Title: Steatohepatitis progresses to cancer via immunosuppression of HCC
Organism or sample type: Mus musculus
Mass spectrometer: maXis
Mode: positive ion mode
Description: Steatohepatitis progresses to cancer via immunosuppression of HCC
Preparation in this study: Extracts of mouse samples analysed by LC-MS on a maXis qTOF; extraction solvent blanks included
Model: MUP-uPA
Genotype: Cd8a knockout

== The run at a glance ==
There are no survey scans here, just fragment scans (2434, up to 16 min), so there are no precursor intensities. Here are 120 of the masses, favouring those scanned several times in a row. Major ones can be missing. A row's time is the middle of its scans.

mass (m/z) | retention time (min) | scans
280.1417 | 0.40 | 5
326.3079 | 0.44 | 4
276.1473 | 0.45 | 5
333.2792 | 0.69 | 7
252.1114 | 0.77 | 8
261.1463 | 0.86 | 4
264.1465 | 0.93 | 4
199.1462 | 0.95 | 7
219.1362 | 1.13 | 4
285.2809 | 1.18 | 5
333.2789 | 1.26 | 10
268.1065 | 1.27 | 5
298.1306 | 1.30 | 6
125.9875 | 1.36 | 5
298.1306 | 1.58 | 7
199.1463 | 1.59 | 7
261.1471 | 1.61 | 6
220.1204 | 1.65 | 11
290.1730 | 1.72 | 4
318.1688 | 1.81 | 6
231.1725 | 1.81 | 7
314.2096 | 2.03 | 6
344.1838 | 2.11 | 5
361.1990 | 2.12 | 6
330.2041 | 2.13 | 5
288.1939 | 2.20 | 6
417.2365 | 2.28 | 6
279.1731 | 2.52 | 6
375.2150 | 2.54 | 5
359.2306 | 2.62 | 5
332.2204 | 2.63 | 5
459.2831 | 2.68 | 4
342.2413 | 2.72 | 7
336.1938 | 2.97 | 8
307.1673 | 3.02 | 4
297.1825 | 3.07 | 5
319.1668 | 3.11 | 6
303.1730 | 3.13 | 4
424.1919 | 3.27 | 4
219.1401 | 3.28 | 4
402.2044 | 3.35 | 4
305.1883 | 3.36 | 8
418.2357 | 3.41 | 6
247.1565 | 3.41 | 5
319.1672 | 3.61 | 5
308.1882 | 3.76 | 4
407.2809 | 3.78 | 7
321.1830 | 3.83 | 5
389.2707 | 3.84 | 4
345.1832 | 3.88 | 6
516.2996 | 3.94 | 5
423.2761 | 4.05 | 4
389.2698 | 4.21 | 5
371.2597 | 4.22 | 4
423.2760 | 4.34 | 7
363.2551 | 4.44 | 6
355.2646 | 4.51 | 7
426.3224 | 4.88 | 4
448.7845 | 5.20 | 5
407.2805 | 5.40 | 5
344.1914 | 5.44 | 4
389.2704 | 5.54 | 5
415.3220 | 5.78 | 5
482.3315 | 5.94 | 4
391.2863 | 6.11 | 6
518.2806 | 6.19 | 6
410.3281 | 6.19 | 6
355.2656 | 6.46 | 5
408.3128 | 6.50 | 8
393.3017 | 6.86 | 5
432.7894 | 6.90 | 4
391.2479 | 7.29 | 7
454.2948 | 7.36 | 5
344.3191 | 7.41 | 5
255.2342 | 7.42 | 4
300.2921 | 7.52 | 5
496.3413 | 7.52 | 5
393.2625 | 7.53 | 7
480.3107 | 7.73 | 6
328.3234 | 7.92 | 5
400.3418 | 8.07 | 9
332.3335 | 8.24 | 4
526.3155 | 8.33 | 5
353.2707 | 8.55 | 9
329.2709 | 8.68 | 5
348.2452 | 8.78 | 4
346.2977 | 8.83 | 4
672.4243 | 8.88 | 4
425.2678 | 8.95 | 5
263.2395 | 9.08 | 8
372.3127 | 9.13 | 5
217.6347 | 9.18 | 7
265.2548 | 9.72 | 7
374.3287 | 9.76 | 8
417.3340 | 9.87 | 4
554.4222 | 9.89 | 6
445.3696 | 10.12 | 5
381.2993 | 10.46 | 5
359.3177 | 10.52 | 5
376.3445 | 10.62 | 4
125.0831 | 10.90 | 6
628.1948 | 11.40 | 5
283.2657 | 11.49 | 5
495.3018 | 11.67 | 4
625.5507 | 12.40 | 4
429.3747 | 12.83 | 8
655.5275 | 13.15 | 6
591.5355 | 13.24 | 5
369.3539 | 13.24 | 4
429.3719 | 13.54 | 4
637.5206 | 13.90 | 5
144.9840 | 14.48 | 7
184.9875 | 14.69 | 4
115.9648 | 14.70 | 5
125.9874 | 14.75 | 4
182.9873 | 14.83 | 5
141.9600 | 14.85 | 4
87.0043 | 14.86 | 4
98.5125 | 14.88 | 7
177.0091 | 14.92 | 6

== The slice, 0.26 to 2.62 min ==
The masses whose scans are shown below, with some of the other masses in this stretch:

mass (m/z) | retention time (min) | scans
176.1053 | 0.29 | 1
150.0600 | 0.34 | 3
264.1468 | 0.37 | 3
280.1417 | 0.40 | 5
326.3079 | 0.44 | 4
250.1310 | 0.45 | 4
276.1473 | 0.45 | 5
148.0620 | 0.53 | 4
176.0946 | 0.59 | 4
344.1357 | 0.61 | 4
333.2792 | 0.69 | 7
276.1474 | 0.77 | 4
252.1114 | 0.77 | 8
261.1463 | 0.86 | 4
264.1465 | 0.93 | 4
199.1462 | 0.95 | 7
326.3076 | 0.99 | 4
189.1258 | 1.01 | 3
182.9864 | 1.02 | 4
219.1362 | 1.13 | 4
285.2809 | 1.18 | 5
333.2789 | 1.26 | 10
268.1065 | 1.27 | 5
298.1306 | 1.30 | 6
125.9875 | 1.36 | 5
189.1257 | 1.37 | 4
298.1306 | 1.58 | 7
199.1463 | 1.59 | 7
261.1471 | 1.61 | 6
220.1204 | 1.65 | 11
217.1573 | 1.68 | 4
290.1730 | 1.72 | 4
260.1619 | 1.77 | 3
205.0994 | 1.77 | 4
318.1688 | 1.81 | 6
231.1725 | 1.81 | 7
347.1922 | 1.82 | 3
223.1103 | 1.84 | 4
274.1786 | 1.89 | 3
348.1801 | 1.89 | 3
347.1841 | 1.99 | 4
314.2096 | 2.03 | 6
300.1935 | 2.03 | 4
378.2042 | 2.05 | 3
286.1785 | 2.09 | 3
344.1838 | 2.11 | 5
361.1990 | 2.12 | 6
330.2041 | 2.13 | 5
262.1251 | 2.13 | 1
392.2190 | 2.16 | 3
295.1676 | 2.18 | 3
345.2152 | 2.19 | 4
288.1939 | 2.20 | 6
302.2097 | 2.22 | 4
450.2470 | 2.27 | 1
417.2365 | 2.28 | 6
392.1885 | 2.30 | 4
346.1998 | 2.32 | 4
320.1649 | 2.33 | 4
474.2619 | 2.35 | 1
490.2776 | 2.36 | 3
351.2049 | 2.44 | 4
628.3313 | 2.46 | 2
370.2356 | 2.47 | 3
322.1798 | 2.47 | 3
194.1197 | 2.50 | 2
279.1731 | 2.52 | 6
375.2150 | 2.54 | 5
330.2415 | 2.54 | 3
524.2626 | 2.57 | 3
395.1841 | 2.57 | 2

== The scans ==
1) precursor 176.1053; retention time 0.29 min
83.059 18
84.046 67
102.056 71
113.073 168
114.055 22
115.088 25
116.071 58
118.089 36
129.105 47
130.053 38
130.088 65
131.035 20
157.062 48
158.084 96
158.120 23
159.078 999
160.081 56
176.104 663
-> [M+H]+ of C6H13N3O3, probably Citrulline, NC(=O)NCCCC(N)C(=O)O. Confidence 0.87.
Possible structures for C6H13N3O3 [M+H]+ (probability):
0.87 Citrulline, NC(=O)NCCCC(N)C(=O)O
0.13 not listed
Assigned peaks:
84.046 C4H6NO+ loss of C2H8N2O2
102.056 C4H8NO2+ (piece *CCC(N)C(=O)O)
113.073 C5H9N2O+ loss of CH5NO2
116.071 C5H10NO2+ (piece *CCCC(N)C(=O)O)
159.078 C6H11N2O3+ loss of NH3
176.104 C6H14N3O3+ (precursor)

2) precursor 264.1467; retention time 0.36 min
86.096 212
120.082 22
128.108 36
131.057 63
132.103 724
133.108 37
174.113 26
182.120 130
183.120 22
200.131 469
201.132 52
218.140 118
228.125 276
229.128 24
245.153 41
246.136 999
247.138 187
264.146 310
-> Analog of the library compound (CC(C)CC(NC(C=O)C(O)C(O)C(O)CO)C(=O)O); mass difference -30.0106, -CH2O. (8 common, 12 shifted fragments) That gives C11H21NO6 ([M+H]+). Treat the relationship as a lead only.
Assigned peaks:
86.096 C5H12N+
128.108 C7H14NO+
132.103 C6H14NO2+
174.113 C8H16NO3+ loss of C3H6O3
182.120 C10H16NO2+
200.131 C10H18NO3+ loss of CH2O2 + H2O
218.140 C10H20NO4+ loss of CH2O2
228.125 C11H18NO4+ loss of 2 H2O
246.136 C11H20NO5+ loss of H2O
264.146 C11H22NO6+ (precursor)

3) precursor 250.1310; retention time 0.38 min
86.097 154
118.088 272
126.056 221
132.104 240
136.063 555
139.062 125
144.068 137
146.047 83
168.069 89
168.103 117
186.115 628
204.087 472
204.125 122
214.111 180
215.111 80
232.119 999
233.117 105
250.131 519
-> C10H20NO6+; most likely C10H19NO6 as [M+H]+. No structure assigned. Confidence 0.92.
Possible structures for C10H19NO6 [M+H]+ (probability):
0.23 CC(C)C(NCC(=O)C(O)C(O)CO)C(=O)O
0.09 O=C(O)C1CCCN1CC(O)C(O)C(O)CO
0.04 Conagenin, CC(O)C(C)C(O)C(=O)NC(C)(CO)C(=O)O
0.64 not listed
Assigned peaks:
86.097 C5H12N+
118.088 C5H12NO2+
126.056 C6H8NO2+
132.104 C6H14NO2+
136.063 C4H10NO4+
139.062 C4H11O5+
144.068 C6H10NO3+
146.047 C5H8NO4+
168.103 C9H14NO2+
186.115 C9H16NO3+ loss of CH2O2 + H2O
204.087 C8H14NO5+ loss of C2H6O
204.125 C9H18NO4+ loss of CH2O2
214.111 C10H16NO4+ loss of 2 H2O
232.119 C10H18NO5+ loss of H2O
250.131 C10H20NO6+ (precursor)

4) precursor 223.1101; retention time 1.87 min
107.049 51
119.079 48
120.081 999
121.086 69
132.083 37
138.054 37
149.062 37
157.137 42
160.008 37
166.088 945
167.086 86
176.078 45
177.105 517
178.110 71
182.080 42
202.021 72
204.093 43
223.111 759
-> Ion formula C11H15N2O3+; adduct and structure open. Confidence 1.00. Class: Carboxylic acids and derivatives.
Assigned peaks:
107.049 C7H7O+
120.081 C8H10N+
166.088 C9H12NO2+ loss of C2H3NO
177.105 C10H13N2O+ loss of CH2O2
182.080 C9H12NO3+ loss of C2H3N
223.111 C11H15N2O3+ (precursor)

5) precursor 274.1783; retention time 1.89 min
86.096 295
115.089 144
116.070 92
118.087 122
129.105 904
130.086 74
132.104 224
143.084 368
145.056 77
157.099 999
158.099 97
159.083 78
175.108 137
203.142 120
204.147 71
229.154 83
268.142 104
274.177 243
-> C12H24N3O4+; most likely C12H23N3O4 as [M+H]+. No structure assigned. Confidence 0.94.
Assigned peaks:
86.096 C5H12N+
115.089 C5H11N2O+
116.070 C5H10NO2+
118.087 C5H12NO2+
129.105 C6H13N2O+
130.086 C6H12NO2+
132.104 C6H14NO2+
143.084 C6H11N2O2+
157.099 C7H13N2O2+
158.099 C11H12N+
159.083 C11H11O+
175.108 C7H15N2O3+ loss of C5H9NO
203.142 C9H19N2O3+ loss of C3H5NO
229.154 C11H21N2O3+ loss of CH3NO
274.177 C12H24N3O4+ (precursor)

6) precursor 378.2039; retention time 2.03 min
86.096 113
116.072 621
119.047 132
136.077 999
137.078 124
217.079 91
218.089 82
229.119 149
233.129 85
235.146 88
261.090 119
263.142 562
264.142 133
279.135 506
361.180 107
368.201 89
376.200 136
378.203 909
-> C19H28N3O5+; most likely C19H27N3O5 as [M+H]+. No structure assigned. Confidence 0.94.
Possible structures for C19H27N3O5 [M+H]+ (probability):
0.13 Val-Tyr-Pro, CC(C)C(N)C(=O)NC(Cc1ccc(O)cc1)C(=O)N1CCCC1C(=O)O
0.04 Tyr-Val-Pro, CC(C)C(NC(=O)C(N)Cc1ccc(O)cc1)C(=O)N1CCCC1C(=O)O
0.83 not listed
Assigned peaks:
86.096 C5H12N+
116.072 C5H10NO2+
119.047 C3H7N2O3+
136.077 C8H10NO+
229.119 C10H17N2O4+
233.129 C13H17N2O2+
235.146 C13H19N2O2+
261.090 C13H13N2O4+
263.142 C14H19N2O3+
279.135 C14H19N2O4+ loss of C5H9NO
361.180 C19H25N2O5+ loss of NH3

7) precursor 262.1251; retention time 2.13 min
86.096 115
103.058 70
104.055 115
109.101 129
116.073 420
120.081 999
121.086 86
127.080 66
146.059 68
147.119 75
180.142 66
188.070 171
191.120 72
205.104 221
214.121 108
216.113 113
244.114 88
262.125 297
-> Losses from the precursor: CH4S to 214.121. Fragments with one fitting formula: 86.096 C5H12N+. No formula scored well. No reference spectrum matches.

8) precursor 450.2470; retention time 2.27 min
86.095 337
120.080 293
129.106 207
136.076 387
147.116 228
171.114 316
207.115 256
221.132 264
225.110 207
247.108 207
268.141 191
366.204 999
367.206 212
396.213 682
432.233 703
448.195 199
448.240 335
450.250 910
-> Losses from the precursor: H2O to 432.233, 3 H2O to 396.213. Fragments with one fitting formula: 86.095 C5H12N+. Often a marker: 86.095 (leucine or isoleucine immonium); isomers are possible. Formula candidates: C22H37NNaO7+ 0.45. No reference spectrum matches.

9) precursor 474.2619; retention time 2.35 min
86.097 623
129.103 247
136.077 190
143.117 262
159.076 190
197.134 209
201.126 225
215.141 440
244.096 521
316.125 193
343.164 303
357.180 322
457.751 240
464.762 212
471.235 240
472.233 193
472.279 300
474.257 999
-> Ion formula probably C20H36N5O8+. A better scan would help confirm this. Confidence 0.52.
Assigned peaks:
86.097 C5H12N+
129.103 C6H13N2O+
136.077 C8H10NO+
197.134 C15H17+
201.126 C9H17N2O3+
215.141 C10H19N2O3+
316.125 C11H18N5O6+
357.180 C15H25N4O6+
474.257 C20H36N5O8+ (precursor)

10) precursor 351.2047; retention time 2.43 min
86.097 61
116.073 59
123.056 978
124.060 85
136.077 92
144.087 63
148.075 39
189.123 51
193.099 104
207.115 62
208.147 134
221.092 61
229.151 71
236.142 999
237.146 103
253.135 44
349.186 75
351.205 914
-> Ion formula probably C17H27N4O4+. Confidence 0.54.
Assigned peaks:
86.097 C5H12N+
116.073 C5H10NO2+
123.056 C6H7N2O+
136.077 C8H10NO+
189.123 C8H17N2O3+
193.099 C10H13N2O2+
207.115 C11H15N2O2+
208.147 C11H18N3O+
221.092 C11H13N2O3+
236.142 C12H18N3O2+
253.135 C16H17N2O+
351.205 C17H27N4O4+ (precursor)

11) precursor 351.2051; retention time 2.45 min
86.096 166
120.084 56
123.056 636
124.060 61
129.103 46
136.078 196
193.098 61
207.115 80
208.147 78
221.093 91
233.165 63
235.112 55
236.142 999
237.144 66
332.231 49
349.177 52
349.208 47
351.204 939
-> Ion formula probably C17H27N4O4+. Confidence 0.54.
Assigned peaks:
86.096 C5H12N+
123.056 C6H7N2O+
129.103 C6H13N2O+
136.078 C8H10NO+
193.098 C10H13N2O2+
207.115 C11H15N2O2+
208.147 C11H18N3O+
221.093 C11H13N2O3+
236.142 C12H18N3O2+
351.204 C17H27N4O4+ (precursor)

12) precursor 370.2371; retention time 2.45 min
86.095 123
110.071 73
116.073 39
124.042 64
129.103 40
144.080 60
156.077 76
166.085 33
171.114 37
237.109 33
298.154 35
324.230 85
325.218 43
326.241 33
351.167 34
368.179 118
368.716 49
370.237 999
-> Ion formula probably C18H32N3O5+. A better scan would help confirm this.

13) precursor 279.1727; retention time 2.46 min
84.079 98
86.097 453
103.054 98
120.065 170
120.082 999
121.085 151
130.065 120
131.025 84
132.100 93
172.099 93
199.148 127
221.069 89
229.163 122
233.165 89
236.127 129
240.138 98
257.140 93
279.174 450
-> C15H23N2O3+; most likely C15H22N2O3 as [M+H]+. No structure assigned. Confidence 0.82. Class: Carboxylic acids and derivatives.
Assigned peaks:
86.097 C5H12N+
103.054 C8H7+
120.065 C4H10NO3+
120.082 C8H10N+
130.065 C9H8N+
172.099 C8H14NO3+
233.165 C14H21N2O+ loss of CH2O2
279.174 C15H23N2O3+ (precursor)

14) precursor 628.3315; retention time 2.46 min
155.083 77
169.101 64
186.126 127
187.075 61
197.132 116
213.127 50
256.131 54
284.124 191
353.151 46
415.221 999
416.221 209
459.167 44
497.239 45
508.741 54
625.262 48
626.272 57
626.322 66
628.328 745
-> C27H46N7O10+; most likely C27H45N7O10 as [M+H]+. No structure assigned. A better scan would help confirm this. Confidence 0.92.
Assigned peaks:
155.083 C7H11N2O2+
169.101 C13H13+
353.151 C15H21N4O6+

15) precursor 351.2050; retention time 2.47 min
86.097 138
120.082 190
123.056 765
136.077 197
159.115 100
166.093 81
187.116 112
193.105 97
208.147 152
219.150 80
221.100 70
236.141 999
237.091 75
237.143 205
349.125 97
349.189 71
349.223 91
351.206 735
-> Ion formula probably C17H27N4O4+. Confidence 0.54.
Assigned peaks:
86.097 C5H12N+
120.082 C8H10N+
123.056 C6H7N2O+
136.077 C8H10NO+
159.115 C7H15N2O2+
219.150 C13H19N2O+
236.141 C12H18N3O2+
351.206 C17H27N4O4+ (precursor)

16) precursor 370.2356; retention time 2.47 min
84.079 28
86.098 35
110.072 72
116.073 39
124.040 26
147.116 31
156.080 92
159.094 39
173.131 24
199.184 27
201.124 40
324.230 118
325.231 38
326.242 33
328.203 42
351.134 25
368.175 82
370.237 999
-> Ion formula probably C18H32N3O5+. A better scan would help confirm this. Confidence 0.82.
Assigned peaks:
86.098 C5H12N+
110.072 C5H8N3+
116.073 C5H10NO2+
124.040 C6H6NO2+
159.094 C10H11N2+
173.131 C8H17N2O2+
199.184 C11H23N2O+
201.124 C9H17N2O3+
324.230 C17H30N3O3+ loss of CH2O2
326.242 C17H32N3O3+ loss of CO2
370.237 C18H32N3O5+ (precursor)

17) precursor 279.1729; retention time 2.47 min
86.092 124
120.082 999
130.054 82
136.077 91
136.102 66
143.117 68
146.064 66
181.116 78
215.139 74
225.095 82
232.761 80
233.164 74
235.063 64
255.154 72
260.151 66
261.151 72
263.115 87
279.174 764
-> C15H23N2O3+; most likely C15H22N2O3 as [M+H]+. No structure assigned. Confidence 0.82.
Assigned peaks:
120.082 C8H10N+
136.077 C8H10NO+
215.139 C10H19N2O3+ loss of C5H4
233.164 C14H21N2O+ loss of CH2O2
279.174 C15H23N2O3+ (precursor)

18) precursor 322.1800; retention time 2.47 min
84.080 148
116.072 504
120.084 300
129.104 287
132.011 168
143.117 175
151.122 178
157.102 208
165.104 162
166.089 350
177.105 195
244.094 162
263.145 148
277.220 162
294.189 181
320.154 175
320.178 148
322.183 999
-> Fragments with one fitting formula: 116.072 C5H10NO2+, 84.080 C5H10N+. Often a marker: 84.080 (lysine or pipecolate immonium); isomers are possible. No formula scored well. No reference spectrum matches.

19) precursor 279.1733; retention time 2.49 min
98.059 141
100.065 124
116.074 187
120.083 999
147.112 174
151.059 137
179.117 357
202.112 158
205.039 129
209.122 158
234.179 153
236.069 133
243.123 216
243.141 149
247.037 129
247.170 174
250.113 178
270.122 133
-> Ion formula C15H23N2O3+; adduct and structure open. A better scan would help confirm this.

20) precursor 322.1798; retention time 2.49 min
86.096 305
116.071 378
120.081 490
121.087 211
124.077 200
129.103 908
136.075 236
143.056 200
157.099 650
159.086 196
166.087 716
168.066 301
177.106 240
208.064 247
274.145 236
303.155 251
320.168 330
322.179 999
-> C16H24N3O4+; most likely C16H23N3O4 as [M+H]+. No structure assigned. A better scan would help confirm this. Confidence 0.72.
Assigned peaks:
86.096 C5H12N+
116.071 C5H10NO2+
120.081 C8H10N+
121.087 C5H13O3+
124.077 C7H10NO+
129.103 C6H13N2O+
157.099 C7H13N2O2+
166.087 C9H12NO2+
168.066 C8H10NO3+
208.064 C10H10NO4+
322.179 C16H24N3O4+ (precursor)

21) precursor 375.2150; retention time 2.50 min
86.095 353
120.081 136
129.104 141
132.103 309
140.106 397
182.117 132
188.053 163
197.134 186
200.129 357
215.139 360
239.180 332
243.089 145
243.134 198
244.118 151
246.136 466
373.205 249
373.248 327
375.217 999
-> Ion formula probably C17H31N2O7+. A better scan would help confirm this. Confidence 0.66.
Assigned peaks:
120.081 C8H10N+
129.104 C6H13N2O+
132.103 C6H14NO2+
140.106 C8H14NO+
182.117 C10H16NO2+
197.134 C15H17+
200.129 C10H18NO3+
215.139 C10H19N2O3+
243.089 C11H15O6+
243.134 C11H19N2O4+
244.118 C11H18NO5+
246.136 C11H20NO5+
375.217 C17H31N2O7+ (precursor)

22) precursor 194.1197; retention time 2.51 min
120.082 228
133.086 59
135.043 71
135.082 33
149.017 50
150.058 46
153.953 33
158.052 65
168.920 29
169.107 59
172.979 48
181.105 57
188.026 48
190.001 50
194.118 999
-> Ion formula C11H16NO2+; adduct and structure open. A better scan would help confirm this.

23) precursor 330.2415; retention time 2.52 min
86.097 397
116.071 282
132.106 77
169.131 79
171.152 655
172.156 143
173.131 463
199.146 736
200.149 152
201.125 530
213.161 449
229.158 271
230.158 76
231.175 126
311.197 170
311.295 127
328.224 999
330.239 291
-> C16H32N3O4+; most likely C16H31N3O4 as [M+H]+. No structure assigned. Confidence 0.97.
Assigned peaks:
86.097 C5H12N+
116.071 C5H10NO2+
171.152 C9H19N2O+
173.131 C8H17N2O2+
199.146 C10H19N2O2+
201.125 C9H17N2O3+
213.161 C11H21N2O2+
229.158 C11H21N2O3+
330.239 C16H32N3O4+ (precursor)

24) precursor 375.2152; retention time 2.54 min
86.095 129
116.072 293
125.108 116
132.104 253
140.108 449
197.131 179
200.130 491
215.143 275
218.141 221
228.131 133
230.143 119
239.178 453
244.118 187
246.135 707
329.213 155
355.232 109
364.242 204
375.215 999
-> Ion formula probably C17H31N2O7+. A better scan would help confirm this. Confidence 0.75.
Assigned peaks:
86.095 C5H12N+
116.072 C5H10NO2+
125.108 C7H13N2+
132.104 C6H14NO2+
140.108 C8H14NO+
197.131 C10H17N2O2+
200.130 C10H18NO3+
218.141 C10H20NO4+
239.178 C13H23N2O2+
244.118 C11H18NO5+
246.135 C11H20NO5+
329.213 C16H29N2O5+ loss of CH2O2
375.215 C17H31N2O7+ (precursor)

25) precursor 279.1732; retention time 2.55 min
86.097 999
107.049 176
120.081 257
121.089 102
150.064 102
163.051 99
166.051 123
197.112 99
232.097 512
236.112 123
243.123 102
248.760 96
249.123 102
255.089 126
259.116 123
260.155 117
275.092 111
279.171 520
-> Ion formula probably C15H23N2O3+. Confidence 0.68.
Possible structures for C15H22N2O3 [M+H]+ (probability):
0.25 tolycaine, CCN(CC)CC(=O)Nc1c(C)cccc1C(=O)OC
0.04 H-Leu-Phe-OH, CC(C)CC(N)C(=O)NC(Cc1ccccc1)C(=O)O
0.71 not listed
Assigned peaks:
86.097 C5H12N+
107.049 C7H7O+
120.081 C8H10N+
163.051 C8H7N2O2+
166.051 C8H8NO3+
249.123 C13H17N2O3+ loss of C2H6
279.171 C15H23N2O3+ (precursor)

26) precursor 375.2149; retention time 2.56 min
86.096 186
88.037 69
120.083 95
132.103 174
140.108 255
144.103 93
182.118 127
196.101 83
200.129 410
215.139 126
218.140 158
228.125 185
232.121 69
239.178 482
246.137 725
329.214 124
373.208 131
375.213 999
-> Ion formula probably C17H31N2O7+. A better scan would help confirm this. Confidence 0.71.
Assigned peaks:
86.096 C5H12N+
120.083 C8H10N+
132.103 C6H14NO2+
140.108 C8H14NO+
144.103 C7H14NO2+
182.118 C10H16NO2+
200.129 C10H18NO3+
215.139 C10H19N2O3+
218.140 C10H20NO4+
228.125 C11H18NO4+
232.121 C10H18NO5+
239.178 C13H23N2O2+
246.137 C11H20NO5+

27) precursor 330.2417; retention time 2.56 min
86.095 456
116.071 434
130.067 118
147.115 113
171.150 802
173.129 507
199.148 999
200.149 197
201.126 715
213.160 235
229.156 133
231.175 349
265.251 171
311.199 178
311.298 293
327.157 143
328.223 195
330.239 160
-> C16H32N3O4+; most likely C16H31N3O4 as [M+H]+. No structure assigned. A better scan would help confirm this. Confidence 0.86.
Assigned peaks:
86.095 C5H12N+
116.071 C5H10NO2+
130.067 C9H8N+
147.115 C6H15N2O2+
171.150 C9H19N2O+
173.129 C8H17N2O2+
199.148 C15H19+
201.126 C9H17N2O3+
213.160 C11H21N2O2+
229.156 C11H21N2O3+
330.239 C16H32N3O4+ (precursor)

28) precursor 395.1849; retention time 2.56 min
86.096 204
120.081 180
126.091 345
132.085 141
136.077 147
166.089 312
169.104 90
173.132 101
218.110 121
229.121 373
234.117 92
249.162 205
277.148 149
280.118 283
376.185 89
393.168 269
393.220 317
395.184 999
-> Fragments with one fitting formula: 86.096 C5H12N+. Often a marker: 86.096 (leucine or isoleucine immonium); isomers are possible. No formula scored well. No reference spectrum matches.

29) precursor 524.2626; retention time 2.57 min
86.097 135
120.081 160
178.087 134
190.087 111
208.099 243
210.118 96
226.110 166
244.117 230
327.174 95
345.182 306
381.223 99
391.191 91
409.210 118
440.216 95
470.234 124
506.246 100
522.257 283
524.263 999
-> Losses from the precursor: 3 H2O to 470.234. Fragments with one fitting formula: 86.097 C5H12N+. Often a marker: 86.097 (leucine or isoleucine immonium); isomers are possible. No formula scored well. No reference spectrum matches.

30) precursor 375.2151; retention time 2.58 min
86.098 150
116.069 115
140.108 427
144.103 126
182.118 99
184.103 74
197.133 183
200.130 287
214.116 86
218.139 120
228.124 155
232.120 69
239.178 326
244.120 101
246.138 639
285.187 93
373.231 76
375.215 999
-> Ion formula probably C17H31N2O7+. A better scan would help confirm this. Confidence 0.75.
Assigned peaks:
86.098 C5H12N+
140.108 C8H14NO+
144.103 C7H14NO2+
182.118 C10H16NO2+
197.133 C15H17+
200.130 C10H18NO3+
218.139 C10H20NO4+
228.124 C11H18NO4+
232.120 C10H18NO5+
239.178 C13H23N2O2+
244.120 C11H18NO5+
375.215 C17H31N2O7+ (precursor)

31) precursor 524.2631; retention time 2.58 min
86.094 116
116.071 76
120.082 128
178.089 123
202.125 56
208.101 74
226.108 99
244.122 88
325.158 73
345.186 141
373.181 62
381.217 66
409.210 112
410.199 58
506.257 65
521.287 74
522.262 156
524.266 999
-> Losses from the precursor: H2O to 506.257. Fragments with one fitting formula: 116.071 C5H10NO2+. No formula scored well. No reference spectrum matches.

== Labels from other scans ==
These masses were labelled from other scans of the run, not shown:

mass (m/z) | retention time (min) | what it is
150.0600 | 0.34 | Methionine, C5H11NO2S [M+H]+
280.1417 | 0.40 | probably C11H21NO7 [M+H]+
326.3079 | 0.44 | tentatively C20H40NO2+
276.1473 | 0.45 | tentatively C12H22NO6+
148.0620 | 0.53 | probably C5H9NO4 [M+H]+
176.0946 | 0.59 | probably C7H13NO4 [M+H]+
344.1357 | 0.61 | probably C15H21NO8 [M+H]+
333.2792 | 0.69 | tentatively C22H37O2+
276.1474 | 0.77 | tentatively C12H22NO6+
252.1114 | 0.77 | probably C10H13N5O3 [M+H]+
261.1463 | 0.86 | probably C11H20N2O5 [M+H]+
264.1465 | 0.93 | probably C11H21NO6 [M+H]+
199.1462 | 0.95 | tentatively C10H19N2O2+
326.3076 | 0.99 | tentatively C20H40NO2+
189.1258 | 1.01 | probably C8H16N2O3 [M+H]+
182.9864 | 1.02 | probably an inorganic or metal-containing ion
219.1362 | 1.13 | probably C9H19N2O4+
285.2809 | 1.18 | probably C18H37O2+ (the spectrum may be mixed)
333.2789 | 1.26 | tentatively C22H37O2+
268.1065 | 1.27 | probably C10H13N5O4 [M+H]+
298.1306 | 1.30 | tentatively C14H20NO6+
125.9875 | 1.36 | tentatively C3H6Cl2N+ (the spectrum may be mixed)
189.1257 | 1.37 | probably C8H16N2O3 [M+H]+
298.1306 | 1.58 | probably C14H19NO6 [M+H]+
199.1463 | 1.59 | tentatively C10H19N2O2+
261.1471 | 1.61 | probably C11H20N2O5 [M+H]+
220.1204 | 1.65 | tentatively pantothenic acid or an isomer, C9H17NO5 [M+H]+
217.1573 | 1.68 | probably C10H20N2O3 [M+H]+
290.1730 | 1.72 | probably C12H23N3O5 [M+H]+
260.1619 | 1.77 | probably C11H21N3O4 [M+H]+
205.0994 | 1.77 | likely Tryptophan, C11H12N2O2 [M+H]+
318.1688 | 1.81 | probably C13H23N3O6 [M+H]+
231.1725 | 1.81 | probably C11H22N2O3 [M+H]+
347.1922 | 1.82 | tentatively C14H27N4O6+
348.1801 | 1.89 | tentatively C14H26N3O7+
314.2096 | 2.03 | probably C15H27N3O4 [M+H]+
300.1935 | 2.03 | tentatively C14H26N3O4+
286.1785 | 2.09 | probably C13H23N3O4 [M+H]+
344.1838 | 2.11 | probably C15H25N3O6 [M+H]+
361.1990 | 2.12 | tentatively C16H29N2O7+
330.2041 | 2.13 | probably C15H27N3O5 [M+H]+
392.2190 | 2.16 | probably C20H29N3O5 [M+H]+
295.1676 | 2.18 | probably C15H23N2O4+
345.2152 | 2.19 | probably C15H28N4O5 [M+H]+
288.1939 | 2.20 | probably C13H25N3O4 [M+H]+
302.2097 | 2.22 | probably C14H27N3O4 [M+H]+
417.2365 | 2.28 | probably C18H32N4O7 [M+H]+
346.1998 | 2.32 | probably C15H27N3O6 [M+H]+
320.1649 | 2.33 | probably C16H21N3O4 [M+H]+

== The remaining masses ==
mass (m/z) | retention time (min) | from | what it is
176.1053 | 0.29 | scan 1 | likely Citrulline, C6H13N3O3 [M+H]+
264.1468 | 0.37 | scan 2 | probably C11H21NO6 [M+H]+
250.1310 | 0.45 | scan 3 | probably C10H19NO6 [M+H]+
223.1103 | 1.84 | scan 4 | C11H15N2O3+
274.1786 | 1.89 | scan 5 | probably C12H23N3O4 [M+H]+
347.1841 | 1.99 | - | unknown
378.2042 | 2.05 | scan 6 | probably C19H27N3O5 [M+H]+
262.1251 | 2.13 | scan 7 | unknown
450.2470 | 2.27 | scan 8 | unknown
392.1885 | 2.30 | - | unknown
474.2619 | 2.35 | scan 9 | tentatively C20H36N5O8+
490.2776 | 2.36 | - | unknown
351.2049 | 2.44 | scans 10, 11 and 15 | tentatively C17H27N4O4+
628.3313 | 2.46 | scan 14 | probably C27H45N7O10 [M+H]+
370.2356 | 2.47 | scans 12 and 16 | tentatively C18H32N3O5+
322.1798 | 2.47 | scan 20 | probably C16H23N3O4 [M+H]+
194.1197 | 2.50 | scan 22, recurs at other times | probably C11H16NO2+ (perhaps background, or a peak's tail)
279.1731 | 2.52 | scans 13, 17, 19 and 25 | probably C15H22N2O3 [M+H]+
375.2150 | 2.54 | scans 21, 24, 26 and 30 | tentatively C17H31N2O7+
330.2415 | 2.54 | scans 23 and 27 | probably C16H31N3O4 [M+H]+
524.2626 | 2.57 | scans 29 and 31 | unknown
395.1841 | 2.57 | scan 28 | unknown